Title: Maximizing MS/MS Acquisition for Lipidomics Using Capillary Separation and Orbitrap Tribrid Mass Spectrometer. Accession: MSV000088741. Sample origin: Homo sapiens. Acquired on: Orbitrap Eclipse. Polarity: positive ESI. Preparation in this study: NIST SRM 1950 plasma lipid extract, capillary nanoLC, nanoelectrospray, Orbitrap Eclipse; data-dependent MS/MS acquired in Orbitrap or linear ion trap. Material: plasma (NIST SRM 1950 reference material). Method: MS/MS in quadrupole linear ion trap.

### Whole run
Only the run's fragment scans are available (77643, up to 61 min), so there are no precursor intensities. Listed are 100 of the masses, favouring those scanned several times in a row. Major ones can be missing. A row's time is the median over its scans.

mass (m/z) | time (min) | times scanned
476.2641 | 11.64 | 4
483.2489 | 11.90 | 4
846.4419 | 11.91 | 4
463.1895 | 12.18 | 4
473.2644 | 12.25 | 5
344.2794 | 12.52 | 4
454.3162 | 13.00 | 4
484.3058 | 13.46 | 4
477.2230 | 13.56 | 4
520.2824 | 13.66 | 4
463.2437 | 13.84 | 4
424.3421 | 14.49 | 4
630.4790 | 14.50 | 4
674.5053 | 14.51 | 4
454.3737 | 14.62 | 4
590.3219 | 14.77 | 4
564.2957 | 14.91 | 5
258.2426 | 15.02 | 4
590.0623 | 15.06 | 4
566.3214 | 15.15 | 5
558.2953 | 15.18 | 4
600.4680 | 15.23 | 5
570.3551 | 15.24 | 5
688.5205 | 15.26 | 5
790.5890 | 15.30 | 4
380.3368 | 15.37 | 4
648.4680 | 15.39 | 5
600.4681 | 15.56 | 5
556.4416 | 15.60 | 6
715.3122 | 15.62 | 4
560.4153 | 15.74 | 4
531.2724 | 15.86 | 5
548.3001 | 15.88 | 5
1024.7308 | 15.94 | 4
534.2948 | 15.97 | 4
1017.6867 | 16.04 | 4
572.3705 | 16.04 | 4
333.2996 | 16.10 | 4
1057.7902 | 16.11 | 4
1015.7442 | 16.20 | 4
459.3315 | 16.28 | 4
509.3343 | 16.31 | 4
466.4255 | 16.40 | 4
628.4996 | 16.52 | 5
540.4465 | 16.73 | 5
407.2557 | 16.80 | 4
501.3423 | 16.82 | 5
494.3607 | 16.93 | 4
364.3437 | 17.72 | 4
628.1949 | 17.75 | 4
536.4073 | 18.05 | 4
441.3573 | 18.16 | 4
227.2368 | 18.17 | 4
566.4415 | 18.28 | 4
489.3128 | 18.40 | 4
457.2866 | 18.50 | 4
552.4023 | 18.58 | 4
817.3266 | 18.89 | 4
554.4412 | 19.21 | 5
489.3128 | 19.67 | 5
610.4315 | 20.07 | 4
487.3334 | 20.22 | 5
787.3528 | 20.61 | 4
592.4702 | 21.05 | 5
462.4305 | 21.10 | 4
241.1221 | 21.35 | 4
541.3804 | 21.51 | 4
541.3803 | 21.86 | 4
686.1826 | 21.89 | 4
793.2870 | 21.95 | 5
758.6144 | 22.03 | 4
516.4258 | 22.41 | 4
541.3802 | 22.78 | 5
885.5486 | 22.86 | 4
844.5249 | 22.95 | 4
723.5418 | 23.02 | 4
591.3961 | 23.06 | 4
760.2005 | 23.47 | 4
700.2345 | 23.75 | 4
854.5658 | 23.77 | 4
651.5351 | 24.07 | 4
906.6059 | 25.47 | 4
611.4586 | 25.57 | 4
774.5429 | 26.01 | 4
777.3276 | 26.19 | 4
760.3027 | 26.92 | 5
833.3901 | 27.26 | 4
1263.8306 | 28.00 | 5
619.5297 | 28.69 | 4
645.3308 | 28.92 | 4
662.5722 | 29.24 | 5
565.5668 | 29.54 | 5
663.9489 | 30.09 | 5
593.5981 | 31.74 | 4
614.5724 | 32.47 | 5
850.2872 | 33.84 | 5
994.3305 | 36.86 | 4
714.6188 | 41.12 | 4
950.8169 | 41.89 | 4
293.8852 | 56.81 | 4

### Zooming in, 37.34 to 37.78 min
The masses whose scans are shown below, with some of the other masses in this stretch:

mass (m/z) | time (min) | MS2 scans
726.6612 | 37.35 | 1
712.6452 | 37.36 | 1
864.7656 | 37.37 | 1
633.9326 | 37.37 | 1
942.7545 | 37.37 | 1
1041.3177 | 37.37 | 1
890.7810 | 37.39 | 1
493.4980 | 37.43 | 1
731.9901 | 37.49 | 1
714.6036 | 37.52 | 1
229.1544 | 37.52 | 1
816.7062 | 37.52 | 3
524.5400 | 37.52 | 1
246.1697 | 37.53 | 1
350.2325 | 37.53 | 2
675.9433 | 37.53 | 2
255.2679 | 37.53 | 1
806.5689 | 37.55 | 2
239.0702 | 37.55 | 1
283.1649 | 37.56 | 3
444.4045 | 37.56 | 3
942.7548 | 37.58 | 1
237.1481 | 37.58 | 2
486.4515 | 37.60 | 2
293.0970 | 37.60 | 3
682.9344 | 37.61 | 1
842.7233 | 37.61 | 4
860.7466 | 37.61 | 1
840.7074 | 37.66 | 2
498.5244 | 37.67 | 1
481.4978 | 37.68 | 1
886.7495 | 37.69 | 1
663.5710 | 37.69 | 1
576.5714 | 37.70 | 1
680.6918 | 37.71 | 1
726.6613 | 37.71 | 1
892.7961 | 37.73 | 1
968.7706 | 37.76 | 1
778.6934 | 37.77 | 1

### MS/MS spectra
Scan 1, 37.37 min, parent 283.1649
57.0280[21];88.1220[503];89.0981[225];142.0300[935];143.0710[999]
Best ion formula, uncertain: C14H23N2O4+. This scan alone may not settle the call.

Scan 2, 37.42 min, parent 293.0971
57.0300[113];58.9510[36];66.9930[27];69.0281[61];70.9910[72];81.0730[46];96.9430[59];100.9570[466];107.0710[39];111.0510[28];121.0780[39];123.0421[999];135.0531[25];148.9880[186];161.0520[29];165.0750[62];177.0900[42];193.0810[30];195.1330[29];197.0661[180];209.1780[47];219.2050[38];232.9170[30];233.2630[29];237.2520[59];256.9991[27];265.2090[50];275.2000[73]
Composition C19H14FO2+; not identified further. This scan alone may not settle the call. Some main peaks are unassigned, so the spectrum may be mixed.

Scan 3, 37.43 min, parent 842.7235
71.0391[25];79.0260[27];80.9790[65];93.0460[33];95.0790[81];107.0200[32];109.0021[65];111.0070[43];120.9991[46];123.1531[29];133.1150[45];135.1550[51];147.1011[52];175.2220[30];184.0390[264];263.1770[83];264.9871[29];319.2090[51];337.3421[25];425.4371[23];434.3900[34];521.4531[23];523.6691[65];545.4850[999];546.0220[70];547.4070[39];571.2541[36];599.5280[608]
Best ion formula, uncertain: C53H96NO6+.

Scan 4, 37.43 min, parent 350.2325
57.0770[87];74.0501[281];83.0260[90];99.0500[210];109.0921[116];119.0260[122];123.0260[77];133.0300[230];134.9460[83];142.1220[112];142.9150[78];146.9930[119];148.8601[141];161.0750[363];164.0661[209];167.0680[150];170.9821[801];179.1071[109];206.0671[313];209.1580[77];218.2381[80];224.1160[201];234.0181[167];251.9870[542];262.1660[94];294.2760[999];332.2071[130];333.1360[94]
Best ion formula, uncertain: C20H32NO4+. Some main peaks are unassigned, so the spectrum may be mixed.

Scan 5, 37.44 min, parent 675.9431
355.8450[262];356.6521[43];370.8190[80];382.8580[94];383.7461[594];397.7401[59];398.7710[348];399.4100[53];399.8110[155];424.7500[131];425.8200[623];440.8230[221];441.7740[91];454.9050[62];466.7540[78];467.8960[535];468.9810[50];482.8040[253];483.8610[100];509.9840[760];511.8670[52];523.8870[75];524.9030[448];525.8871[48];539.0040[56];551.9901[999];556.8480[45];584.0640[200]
Likely inorganic or metal-containing ion.

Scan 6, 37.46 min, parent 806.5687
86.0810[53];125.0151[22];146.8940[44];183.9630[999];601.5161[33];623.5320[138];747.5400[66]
A weak lead: PC 38:6, C46H80NO8P, [M+H]+. This scan alone may not settle the call.
Peak assignments: m/z 183.9630 C2H3NO7P+

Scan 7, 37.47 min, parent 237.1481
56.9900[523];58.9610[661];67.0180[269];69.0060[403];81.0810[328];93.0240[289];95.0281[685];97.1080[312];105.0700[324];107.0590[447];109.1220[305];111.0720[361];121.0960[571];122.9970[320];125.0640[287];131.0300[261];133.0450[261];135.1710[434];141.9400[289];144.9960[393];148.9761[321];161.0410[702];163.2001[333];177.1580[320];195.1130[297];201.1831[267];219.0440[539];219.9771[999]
No confident formula. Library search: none.

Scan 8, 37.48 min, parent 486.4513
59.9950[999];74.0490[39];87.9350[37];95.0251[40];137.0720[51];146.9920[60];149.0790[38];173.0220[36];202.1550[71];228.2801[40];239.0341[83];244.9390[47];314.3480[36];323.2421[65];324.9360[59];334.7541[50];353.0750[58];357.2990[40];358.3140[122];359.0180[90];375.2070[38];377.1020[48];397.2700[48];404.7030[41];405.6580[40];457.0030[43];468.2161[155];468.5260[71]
Best ion formula, uncertain: C29H60NO4+. Some main peaks are unassigned, so the spectrum may be mixed.

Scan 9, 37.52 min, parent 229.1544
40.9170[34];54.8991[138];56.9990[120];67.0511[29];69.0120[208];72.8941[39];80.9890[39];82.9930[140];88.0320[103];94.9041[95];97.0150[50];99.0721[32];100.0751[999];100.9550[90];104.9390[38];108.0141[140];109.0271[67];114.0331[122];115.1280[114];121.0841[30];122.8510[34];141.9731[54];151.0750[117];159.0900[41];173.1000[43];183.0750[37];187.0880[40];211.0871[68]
Best ion formula, uncertain: C11H21N2O3+.
Peak assignments: m/z 151.0750 C9H11O2+; m/z 100.0751 C5H10NO+

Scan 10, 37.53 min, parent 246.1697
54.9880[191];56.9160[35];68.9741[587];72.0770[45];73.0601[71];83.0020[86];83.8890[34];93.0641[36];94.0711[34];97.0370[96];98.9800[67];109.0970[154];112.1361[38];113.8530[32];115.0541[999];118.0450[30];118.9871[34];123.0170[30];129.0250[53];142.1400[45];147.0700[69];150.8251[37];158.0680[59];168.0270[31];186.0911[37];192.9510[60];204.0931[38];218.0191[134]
Best ion formula, uncertain: C12H24NO4+. This scan alone may not settle the call.

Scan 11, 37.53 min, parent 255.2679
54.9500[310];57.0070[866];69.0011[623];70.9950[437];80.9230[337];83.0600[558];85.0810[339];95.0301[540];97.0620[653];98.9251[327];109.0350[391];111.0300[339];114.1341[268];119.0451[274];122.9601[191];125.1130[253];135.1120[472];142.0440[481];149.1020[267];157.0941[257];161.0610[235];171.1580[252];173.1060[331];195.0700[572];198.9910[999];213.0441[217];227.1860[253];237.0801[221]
No confident formula. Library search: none.

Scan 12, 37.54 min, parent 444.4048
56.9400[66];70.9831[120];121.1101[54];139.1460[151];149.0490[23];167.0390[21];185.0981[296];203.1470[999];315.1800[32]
Best ion formula, uncertain: C26H54NO4+. This ion alone may not settle the call. Some main peaks are unassigned, so the spectrum may be mixed.

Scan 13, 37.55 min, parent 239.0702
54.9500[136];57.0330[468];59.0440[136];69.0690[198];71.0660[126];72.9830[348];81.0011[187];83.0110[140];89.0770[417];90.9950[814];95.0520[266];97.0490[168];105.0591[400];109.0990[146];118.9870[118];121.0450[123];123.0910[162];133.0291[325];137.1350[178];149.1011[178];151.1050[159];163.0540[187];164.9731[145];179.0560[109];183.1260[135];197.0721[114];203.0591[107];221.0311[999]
Best ion formula, uncertain: C15H11O3+. May be an in-source fragment. Some main peaks are unassigned, so the spectrum may be mixed.

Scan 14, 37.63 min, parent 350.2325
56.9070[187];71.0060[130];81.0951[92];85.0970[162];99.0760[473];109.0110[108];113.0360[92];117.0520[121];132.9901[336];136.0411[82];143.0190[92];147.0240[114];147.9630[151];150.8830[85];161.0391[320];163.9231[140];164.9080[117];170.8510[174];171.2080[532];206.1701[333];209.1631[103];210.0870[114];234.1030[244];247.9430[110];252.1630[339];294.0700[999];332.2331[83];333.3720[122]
Best ion formula, uncertain: C20H32NO4+. Some main peaks are unassigned, so the spectrum may be mixed.

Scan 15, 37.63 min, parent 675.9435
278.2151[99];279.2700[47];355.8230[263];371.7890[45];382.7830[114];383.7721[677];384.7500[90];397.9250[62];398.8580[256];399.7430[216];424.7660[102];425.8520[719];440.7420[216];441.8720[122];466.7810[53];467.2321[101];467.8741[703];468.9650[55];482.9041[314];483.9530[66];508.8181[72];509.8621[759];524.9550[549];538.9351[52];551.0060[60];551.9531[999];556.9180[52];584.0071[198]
Likely inorganic or metal-containing ion.

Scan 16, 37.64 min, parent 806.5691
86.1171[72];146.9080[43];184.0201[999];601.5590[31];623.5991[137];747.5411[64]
Best ion formula, uncertain: C46H81NO8P+. This scan alone may not settle the call.

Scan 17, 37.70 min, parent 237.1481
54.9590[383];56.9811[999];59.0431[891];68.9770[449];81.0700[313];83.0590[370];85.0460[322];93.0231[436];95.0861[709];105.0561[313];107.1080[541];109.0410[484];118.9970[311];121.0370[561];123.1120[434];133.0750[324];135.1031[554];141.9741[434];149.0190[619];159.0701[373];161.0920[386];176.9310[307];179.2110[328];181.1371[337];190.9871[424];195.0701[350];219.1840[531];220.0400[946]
No confident formula. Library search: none.

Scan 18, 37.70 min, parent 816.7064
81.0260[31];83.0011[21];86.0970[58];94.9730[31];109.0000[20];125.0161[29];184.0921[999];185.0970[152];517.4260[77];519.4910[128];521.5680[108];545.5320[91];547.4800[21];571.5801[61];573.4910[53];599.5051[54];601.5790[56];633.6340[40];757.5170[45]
Best ion formula, uncertain: C51H94NO6+. Some main peaks are unassigned, so the spectrum may be mixed.

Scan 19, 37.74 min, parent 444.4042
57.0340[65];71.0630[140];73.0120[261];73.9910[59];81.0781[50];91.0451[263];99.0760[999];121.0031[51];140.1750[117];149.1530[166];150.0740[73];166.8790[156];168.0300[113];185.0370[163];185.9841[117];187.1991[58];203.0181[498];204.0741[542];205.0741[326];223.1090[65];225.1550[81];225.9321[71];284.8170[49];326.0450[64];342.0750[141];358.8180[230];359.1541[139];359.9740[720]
Composition C26H54NO4+; not identified further. This scan alone may not settle the call. Some main peaks are unassigned, so the spectrum may be mixed.

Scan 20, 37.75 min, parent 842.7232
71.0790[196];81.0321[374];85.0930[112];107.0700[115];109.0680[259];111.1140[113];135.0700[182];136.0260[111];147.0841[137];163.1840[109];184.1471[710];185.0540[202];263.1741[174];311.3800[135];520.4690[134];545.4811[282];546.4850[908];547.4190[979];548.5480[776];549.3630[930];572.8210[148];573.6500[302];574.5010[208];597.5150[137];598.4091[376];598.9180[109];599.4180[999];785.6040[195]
Best ion formula, uncertain: C53H96NO6+.

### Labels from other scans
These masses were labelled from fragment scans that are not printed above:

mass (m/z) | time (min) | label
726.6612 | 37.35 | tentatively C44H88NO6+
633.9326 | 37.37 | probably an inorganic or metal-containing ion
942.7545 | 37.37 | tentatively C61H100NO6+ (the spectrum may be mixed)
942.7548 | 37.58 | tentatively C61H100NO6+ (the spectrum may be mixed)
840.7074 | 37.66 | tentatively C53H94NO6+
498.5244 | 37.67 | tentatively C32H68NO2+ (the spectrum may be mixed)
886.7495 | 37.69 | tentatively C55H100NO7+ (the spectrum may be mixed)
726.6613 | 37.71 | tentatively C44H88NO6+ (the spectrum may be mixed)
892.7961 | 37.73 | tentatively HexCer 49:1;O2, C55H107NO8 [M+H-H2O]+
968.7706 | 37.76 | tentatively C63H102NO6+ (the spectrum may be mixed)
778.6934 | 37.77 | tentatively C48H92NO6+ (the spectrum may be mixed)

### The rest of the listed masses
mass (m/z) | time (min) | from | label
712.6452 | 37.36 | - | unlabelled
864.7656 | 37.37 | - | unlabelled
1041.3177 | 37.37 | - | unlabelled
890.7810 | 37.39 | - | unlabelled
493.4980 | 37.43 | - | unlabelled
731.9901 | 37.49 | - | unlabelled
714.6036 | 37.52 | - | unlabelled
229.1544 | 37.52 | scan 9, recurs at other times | tentatively C11H21N2O3+ (perhaps background, or a peak's tail)
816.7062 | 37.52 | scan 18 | tentatively C51H94NO6+ (the spectrum may be mixed)
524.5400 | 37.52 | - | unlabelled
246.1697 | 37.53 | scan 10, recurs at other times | tentatively C12H24NO4+ (perhaps background, or a peak's tail)
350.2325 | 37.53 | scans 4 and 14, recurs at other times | tentatively C20H32NO4+ (the spectrum may be mixed) (perhaps background, or a peak's tail)
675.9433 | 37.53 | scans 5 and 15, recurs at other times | probably an inorganic or metal-containing ion (perhaps background, or a peak's tail)
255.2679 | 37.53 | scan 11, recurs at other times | unlabelled (perhaps background, or a peak's tail)
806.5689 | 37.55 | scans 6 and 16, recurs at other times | tentatively PC 38:6, C46H80NO8P [M+H]+ (perhaps background, or a peak's tail)
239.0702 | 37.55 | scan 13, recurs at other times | tentatively C15H11O3+ (the spectrum may be mixed) (perhaps background, or a peak's tail)
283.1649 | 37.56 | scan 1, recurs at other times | tentatively C14H23N2O4+ (perhaps background, or a peak's tail)
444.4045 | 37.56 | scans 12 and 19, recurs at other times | tentatively C26H54NO4+ (the spectrum may be mixed) (perhaps background, or a peak's tail)
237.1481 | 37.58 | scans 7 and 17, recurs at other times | unlabelled (perhaps background, or a peak's tail)
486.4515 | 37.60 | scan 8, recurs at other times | tentatively C29H60NO4+ (the spectrum may be mixed) (perhaps background, or a peak's tail)
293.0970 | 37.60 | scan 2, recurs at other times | probably C19H14FO2+ (the spectrum may be mixed) (perhaps background, or a peak's tail)
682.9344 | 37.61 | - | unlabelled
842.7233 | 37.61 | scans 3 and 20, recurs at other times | tentatively C53H96NO6+ (perhaps background, or a peak's tail)
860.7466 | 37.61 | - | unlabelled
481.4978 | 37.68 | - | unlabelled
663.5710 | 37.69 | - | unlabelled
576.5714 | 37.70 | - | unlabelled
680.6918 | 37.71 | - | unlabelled